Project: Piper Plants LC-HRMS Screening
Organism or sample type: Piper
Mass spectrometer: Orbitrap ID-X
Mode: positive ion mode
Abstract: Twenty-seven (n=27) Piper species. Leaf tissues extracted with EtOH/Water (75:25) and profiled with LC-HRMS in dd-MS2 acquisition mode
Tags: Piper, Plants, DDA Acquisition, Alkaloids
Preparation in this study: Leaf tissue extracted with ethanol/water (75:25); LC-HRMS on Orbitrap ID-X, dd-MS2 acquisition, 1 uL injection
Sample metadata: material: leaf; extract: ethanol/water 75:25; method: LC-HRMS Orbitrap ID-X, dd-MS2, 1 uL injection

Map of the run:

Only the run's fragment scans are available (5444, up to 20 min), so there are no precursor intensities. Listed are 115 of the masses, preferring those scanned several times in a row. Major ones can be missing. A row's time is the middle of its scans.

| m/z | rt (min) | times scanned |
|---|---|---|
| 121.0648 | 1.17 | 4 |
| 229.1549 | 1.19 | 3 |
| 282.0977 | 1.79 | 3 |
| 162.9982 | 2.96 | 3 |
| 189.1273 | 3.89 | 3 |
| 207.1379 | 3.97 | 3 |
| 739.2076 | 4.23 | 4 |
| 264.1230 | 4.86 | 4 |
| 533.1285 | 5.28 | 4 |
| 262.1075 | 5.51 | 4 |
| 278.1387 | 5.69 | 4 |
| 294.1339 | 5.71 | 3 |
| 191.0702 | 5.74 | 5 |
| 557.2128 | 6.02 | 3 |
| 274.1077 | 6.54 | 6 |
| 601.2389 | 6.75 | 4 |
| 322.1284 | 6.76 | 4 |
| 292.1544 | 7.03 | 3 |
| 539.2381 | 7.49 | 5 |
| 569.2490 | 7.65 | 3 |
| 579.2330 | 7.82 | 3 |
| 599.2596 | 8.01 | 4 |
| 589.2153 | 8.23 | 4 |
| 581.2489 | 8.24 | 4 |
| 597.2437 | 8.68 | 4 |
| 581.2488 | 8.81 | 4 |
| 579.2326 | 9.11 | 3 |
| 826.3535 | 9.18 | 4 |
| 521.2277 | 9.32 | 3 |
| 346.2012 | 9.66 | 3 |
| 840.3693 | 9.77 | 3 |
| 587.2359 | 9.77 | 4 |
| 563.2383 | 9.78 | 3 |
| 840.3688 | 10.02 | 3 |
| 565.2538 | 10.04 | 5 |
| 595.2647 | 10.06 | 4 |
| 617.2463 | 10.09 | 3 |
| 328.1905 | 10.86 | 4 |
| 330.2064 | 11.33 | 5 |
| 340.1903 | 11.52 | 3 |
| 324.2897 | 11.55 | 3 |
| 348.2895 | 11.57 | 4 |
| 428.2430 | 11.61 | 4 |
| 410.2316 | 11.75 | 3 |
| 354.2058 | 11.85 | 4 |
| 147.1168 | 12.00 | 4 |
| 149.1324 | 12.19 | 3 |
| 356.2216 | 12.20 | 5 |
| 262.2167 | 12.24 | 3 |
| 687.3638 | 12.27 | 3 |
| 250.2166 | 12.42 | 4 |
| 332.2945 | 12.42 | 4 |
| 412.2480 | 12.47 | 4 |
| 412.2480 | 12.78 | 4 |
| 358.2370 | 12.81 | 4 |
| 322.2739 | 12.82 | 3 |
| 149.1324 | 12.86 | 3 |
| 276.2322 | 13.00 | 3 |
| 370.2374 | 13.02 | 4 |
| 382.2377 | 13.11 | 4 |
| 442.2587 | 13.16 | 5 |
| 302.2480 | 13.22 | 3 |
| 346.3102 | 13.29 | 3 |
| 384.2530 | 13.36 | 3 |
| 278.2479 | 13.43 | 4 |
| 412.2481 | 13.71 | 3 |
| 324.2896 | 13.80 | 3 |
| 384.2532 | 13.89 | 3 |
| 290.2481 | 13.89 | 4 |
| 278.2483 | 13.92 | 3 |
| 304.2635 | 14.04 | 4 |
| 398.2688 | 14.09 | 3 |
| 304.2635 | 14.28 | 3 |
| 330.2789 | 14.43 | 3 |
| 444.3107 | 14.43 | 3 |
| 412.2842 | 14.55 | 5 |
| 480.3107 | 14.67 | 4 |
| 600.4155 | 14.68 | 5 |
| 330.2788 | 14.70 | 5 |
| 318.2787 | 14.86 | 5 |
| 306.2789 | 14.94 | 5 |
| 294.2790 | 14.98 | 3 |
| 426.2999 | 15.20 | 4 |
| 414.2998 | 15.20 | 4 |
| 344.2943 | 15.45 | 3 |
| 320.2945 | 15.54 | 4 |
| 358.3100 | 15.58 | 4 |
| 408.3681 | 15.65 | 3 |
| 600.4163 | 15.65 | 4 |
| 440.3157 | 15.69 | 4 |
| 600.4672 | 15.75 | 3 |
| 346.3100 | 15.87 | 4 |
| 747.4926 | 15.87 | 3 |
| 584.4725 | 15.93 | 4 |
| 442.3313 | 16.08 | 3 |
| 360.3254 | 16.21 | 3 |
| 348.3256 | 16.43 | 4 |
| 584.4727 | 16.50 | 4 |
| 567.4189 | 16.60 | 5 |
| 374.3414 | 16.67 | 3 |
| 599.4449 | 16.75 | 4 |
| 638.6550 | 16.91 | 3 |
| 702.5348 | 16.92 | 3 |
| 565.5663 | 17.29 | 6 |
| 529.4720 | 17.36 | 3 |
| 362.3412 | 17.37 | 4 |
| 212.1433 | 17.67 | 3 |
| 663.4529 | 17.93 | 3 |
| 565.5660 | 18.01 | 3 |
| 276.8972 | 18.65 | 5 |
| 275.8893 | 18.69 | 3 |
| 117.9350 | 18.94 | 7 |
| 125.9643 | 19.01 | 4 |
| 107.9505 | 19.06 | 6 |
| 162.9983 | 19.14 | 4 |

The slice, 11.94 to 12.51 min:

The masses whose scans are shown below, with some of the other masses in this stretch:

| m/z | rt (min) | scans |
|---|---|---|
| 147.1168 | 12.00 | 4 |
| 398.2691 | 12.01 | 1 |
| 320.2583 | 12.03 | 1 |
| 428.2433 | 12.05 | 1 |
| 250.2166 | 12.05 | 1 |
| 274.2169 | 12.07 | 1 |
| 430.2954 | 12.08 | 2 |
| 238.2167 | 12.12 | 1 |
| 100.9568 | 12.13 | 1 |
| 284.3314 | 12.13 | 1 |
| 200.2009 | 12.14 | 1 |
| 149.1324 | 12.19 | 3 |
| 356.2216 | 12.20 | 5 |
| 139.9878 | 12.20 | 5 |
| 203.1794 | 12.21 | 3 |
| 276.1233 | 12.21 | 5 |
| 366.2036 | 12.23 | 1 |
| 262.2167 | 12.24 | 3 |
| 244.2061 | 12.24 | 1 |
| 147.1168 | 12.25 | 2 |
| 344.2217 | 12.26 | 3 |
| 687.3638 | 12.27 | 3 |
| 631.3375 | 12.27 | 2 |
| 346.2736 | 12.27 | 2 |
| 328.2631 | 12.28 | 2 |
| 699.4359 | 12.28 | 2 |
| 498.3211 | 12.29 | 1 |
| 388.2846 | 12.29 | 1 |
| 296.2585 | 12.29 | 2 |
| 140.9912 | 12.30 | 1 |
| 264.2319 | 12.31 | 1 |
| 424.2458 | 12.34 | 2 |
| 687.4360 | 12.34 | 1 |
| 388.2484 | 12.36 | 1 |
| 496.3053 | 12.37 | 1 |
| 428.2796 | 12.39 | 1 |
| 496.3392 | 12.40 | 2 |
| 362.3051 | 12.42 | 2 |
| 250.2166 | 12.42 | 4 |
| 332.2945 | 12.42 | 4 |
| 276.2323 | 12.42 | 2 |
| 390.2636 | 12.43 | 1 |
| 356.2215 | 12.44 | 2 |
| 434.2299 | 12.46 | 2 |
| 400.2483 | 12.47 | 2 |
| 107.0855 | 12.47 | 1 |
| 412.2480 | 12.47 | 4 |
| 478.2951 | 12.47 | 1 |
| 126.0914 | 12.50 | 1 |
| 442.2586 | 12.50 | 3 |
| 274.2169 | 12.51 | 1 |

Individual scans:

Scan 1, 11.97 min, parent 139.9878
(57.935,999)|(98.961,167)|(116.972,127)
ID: Likely inorganic or metal-containing ion. (p = 0.80)

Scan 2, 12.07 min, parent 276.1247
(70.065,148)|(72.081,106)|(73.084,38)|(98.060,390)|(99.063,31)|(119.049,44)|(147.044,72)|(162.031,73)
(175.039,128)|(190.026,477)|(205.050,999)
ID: Fragments with one fitting formula: 98.060 C5H8NO+, 72.081 C4H10N+, 70.065 C4H8N+. No confident formula. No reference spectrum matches.

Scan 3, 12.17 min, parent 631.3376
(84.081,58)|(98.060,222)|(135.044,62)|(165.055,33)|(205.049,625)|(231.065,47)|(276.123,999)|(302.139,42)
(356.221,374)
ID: Fragments with one fitting formula: 98.060 C5H8NO+, 84.081 C5H10N+. Formula candidates: C37H47N2O7+ 0.23. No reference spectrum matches.

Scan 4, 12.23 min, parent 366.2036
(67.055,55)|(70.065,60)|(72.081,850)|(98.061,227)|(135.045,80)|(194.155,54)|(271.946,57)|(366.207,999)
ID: Fragments with one fitting formula: 72.081 C4H10N+, 70.065 C4H8N+, 67.055 C5H7+. No confident formula. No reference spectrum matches.

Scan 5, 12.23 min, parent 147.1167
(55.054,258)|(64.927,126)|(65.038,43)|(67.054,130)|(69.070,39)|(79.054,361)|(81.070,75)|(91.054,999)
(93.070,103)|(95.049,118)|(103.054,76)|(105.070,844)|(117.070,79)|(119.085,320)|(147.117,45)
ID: Peaks explained: 119.085 C9H11+, 105.070 C8H9+, 91.054 C7H7+, 79.054 C6H7+, 67.054 C5H7+, 55.054 C4H7+. The ion is C11H15+. (p = 1.00)

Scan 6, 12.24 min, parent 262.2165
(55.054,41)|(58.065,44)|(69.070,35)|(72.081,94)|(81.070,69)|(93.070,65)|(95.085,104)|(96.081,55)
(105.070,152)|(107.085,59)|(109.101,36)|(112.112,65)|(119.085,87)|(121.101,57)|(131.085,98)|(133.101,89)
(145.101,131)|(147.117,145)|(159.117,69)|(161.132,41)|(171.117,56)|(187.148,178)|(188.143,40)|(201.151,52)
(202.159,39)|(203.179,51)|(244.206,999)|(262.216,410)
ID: Peaks explained: 244.206 C17H26N+, 187.148 C14H19+, 147.117 C11H15+, 105.070 C8H9+. The ion is C17H28NO+. (p = 0.99)

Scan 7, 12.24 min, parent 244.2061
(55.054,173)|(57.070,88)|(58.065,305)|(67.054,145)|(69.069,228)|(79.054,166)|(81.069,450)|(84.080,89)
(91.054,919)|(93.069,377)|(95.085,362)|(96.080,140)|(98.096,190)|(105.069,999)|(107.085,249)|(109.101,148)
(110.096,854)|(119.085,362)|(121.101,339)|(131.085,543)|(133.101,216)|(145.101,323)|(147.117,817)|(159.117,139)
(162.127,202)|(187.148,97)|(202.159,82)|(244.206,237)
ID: Assigned ions: 110.096 C7H12N+, 105.069 C8H9+, 91.054 C7H7+. The ion is C17H26N+. (p = 0.98)

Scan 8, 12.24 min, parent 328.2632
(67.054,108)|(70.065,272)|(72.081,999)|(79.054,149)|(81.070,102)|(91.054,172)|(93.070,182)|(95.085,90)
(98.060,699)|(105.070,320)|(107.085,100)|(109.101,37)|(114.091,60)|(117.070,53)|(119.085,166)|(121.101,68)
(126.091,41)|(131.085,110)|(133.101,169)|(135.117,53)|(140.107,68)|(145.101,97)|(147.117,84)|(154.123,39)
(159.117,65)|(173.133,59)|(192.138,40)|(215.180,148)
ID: Fragment formulas: 98.060 C5H8NO+, 72.081 C4H10N+. The ion is C22H34NO+. (p = 0.99)

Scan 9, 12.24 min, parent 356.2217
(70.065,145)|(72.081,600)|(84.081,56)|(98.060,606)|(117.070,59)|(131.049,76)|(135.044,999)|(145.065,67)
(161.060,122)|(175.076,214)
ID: Assigned ions: 135.044 C8H7O2+, 98.060 C5H8NO+, 72.081 C4H10N+. The ion is C22H30NO3+. (p = 1.00) Likely class: Benzodioxoles.

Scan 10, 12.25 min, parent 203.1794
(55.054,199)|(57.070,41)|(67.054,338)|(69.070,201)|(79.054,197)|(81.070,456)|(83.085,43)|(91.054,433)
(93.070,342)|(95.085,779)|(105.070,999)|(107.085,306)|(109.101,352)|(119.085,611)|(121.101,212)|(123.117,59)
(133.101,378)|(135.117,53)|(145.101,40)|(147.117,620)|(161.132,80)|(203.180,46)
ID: Peaks explained: 147.117 C11H15+, 119.085 C9H11+, 105.070 C8H9+, 95.085 C7H11+, 91.054 C7H7+, 81.070 C6H9+. The ion is C15H23+. (p = 1.00)

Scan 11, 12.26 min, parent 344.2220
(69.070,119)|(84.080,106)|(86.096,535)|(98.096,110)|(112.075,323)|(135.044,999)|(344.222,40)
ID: Peaks explained: 135.044 C8H7O2+, 112.075 C6H10NO+, 86.096 C5H12N+. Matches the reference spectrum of Piperolein B. Formula C21H29NO3, ion [M+H]+, structure C(C=Cc1ccc2c(c1)OCO2)CCCCCC(=O)N1CCCCC1. No standard was run, so an isomer is possible. Class: Organoheterocyclic compounds > Benzodioxoles.

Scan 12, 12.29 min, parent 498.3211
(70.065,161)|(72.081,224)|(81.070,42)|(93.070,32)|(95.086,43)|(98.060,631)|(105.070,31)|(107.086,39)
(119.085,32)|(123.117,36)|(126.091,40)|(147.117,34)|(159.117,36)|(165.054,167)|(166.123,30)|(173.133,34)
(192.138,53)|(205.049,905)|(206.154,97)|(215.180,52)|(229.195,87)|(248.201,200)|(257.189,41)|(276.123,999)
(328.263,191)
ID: Fragment formulas: 276.123 C15H18NO4+, 205.049 C11H9O4+. Best ion formula, uncertain: C30H44NO5+. (p = 0.81)

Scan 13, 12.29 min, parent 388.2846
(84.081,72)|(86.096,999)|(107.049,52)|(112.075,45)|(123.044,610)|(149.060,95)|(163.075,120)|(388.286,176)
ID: Peaks explained: 163.075 C10H11O2+, 149.060 C9H9O2+, 123.044 C7H7O2+, 107.049 C7H7O+, 86.096 C5H12N+, 84.081 C5H10N+. Likely formula C24H37NO3 ([M+H]+, ion C24H38NO3+). (p = 0.76).
Possible structures for C24H37NO3 [M+H]+ (probability): O=C(C=CCCCCCCCCCCc1ccc(O)c(O)c1)N1CCCCC1 (in silico), p=14%; none of these, p=86%

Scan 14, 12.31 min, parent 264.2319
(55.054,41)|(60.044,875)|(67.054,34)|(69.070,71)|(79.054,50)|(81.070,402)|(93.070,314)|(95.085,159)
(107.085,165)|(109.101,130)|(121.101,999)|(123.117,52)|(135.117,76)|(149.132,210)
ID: Peaks explained: 121.101 C9H13+, 81.070 C6H9+, 60.044 C2H6NO+. The ion is C17H30NO+. (p = 1.00). Likely class: Prenol lipids.
Possible structures for C17H29NO [M+H]+ (probability): CC(=O)NC1(C)CCC(C(C)=CC=CC(C)C)CC1, p=16%; CC(=O)NC(C)(CCC=C(C)C)C1CC=C(C)CC1 (in silico), p=6%; CC(=O)NC12CCCC(C)(CCC3C1CC3(C)C)C2, p=4%; none of these, p=74%

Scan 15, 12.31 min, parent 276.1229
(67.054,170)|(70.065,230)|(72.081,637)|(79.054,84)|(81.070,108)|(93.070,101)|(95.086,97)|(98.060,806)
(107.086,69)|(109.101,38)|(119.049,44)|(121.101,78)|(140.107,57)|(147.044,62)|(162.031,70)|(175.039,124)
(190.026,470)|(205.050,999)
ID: Fragments: 205.050 C11H9O4+, 98.060 C5H8NO+, 72.081 C4H10N+, 70.065 C4H8N+. The ion is C15H18NO4+. (p = 1.00) Likely class: Benzodioxoles.

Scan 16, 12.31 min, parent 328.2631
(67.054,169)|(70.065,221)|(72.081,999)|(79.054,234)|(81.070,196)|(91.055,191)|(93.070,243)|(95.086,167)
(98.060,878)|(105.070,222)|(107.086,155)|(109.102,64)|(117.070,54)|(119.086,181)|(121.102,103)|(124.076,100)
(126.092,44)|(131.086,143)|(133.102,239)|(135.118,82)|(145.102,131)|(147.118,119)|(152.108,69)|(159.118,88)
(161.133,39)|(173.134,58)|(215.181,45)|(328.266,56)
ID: Assigned product ions: 133.102 C10H13+, 98.060 C5H8NO+, 93.070 C7H9+, 72.081 C4H10N+. Tentatively the lipid FA 18:5 amide of pyrrolidine (C22H33NO, [M+H]+). (p = 0.70)

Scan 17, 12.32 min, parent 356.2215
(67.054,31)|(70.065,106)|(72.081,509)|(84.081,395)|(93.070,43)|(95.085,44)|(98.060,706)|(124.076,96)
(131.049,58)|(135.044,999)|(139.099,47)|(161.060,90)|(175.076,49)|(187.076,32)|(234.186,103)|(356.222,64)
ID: Assigned ions: 135.044 C8H7O2+, 98.060 C5H8NO+, 84.081 C5H10N+, 72.081 C4H10N+. The ion is C22H30NO3+. (p = 1.00) Likely class: Benzodioxoles.

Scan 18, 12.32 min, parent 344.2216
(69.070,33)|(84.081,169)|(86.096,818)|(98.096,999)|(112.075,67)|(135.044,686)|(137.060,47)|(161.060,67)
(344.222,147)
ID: Assigned product ions: 161.060 C10H9O2+, 135.044 C8H7O2+, 112.075 C6H10NO+, 98.096 C6H12N+, 86.096 C5H12N+, 84.081 C5H10N+. Tentative: Piperolein B (C21H29NO3, [M+H]+), O=C(CCCCCCC=Cc1ccc2c(c1)OCO2)N1CCCCC1, or a close isomer.

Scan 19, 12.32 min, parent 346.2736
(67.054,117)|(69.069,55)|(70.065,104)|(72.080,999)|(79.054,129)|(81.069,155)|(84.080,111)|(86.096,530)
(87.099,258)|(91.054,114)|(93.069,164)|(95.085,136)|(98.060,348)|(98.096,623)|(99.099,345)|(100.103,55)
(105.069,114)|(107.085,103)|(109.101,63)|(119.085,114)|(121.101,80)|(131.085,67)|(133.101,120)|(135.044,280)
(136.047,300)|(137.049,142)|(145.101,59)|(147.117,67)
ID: Assigned ions: 135.044 C8H7O2+, 98.096 C6H12N+, 98.060 C5H8NO+, 93.069 C7H9+, 86.096 C5H12N+, 72.080 C4H10N+. Best ion formula, uncertain: C22H36NO2+. (p = 0.76)

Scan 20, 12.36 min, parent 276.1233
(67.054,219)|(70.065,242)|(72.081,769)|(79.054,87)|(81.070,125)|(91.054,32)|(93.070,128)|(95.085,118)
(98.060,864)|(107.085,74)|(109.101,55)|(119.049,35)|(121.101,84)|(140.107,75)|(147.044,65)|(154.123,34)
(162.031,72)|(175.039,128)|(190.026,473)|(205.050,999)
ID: Peaks explained: 205.050 C11H9O4+, 98.060 C5H8NO+, 72.081 C4H10N+, 70.065 C4H8N+. The ion is C15H18NO4+. (p = 1.00) Likely class: Benzodioxoles.

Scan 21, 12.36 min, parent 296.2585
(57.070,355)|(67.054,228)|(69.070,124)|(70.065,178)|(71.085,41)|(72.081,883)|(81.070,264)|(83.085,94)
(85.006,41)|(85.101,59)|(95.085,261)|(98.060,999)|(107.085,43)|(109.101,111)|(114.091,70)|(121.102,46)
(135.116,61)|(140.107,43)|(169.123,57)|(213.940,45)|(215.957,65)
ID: Assigned product ions: 98.060 C5H8NO+, 72.081 C4H10N+. Likely formula C18H33NO2 ([M+H]+, ion C18H34NO2+). (p = 0.97) Likely class: Pyrrolidines.

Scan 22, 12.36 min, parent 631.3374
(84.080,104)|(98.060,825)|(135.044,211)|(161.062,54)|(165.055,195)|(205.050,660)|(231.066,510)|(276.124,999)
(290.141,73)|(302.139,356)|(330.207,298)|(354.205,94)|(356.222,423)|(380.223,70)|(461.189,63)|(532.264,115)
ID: Fragments with one fitting formula: 98.060 C5H8NO+, 84.080 C5H10N+. No confident formula. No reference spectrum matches.

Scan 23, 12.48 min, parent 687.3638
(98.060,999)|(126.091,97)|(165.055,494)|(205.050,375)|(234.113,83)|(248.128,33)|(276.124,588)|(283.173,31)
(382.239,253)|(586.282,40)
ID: Fragments with one fitting formula: 126.091 C7H12NO+, 98.060 C5H8NO+. No confident formula. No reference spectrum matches.

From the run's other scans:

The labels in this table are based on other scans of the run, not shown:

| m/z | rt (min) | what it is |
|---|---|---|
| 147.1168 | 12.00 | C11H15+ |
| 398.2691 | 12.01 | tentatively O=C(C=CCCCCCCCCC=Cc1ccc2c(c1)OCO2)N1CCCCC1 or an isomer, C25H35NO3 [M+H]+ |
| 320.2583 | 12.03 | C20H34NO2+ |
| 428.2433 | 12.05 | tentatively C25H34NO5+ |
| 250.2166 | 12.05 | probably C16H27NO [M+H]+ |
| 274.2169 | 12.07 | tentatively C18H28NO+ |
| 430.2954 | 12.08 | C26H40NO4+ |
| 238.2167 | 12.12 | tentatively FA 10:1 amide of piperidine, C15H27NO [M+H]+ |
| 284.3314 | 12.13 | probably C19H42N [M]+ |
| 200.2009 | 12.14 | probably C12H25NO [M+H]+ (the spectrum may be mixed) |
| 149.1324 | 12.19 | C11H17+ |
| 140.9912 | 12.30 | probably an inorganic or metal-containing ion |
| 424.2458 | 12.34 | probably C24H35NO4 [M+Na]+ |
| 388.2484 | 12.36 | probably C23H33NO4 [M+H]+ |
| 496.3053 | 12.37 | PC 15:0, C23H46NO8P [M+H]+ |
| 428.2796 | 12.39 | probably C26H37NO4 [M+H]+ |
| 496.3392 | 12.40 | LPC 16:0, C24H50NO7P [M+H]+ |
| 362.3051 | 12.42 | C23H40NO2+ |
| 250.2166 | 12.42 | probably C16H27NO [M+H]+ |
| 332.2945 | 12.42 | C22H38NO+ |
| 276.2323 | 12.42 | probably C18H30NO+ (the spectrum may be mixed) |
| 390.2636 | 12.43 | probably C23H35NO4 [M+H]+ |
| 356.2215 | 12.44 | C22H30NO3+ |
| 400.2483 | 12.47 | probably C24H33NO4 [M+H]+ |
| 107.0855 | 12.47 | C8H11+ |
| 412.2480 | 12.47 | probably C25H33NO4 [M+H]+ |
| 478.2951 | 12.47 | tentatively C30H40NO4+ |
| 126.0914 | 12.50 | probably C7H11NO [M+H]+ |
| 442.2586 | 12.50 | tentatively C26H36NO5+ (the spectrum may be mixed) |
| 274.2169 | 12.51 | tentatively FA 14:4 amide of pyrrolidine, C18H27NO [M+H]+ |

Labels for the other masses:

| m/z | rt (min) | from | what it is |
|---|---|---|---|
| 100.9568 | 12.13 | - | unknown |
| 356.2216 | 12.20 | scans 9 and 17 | C22H30NO3+ |
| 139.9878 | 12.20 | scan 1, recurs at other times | probably an inorganic or metal-containing ion (perhaps background, or a peak's tail) |
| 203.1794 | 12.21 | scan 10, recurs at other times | C15H23+ (perhaps background, or a peak's tail) |
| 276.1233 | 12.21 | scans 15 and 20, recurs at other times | C15H18NO4+ (perhaps background, or a peak's tail) |
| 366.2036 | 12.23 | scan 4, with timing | probably [M+Na]+ of the molecule that gives 344.2217 (putatively Piperolein B) |
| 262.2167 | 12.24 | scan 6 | C17H28NO+ |
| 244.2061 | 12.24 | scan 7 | C17H26N+ |
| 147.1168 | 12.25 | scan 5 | C11H15+ |
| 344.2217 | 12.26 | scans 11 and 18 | putatively Piperolein B, C21H29NO3 [M+H]+ |
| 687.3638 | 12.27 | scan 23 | unknown |
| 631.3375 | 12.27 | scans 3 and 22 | unknown |
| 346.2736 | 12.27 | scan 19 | tentatively C22H36NO2+ |
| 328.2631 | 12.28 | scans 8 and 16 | tentatively FA 18:5 amide of pyrrolidine, C22H33NO [M+H]+ |
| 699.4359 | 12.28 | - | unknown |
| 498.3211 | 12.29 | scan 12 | tentatively C30H44NO5+ |
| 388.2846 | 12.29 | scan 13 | probably C24H37NO3 [M+H]+ |
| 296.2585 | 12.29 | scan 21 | probably C18H33NO2 [M+H]+ |
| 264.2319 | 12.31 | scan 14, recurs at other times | C17H30NO+ (perhaps background, or a peak's tail) |
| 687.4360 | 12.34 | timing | probably [2M+H]+ of the molecule that gives 344.2217 (putatively Piperolein B) |
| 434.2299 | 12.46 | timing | probably [M+Na]+ of the molecule that gives 412.2480 (C25H33NO4) |

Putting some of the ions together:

- At 12.26 min, 3 masses probably come from one molecule, putatively Piperolein B (C21H29NO3): 344.2217 [M+H]+, 366.2036 [M+Na]+ and 687.4360 [2M+H]+.
- At 12.47 min, 2 masses probably come from one molecule, C25H33NO4: 412.2480 [M+H]+ and 434.2299 [M+Na]+.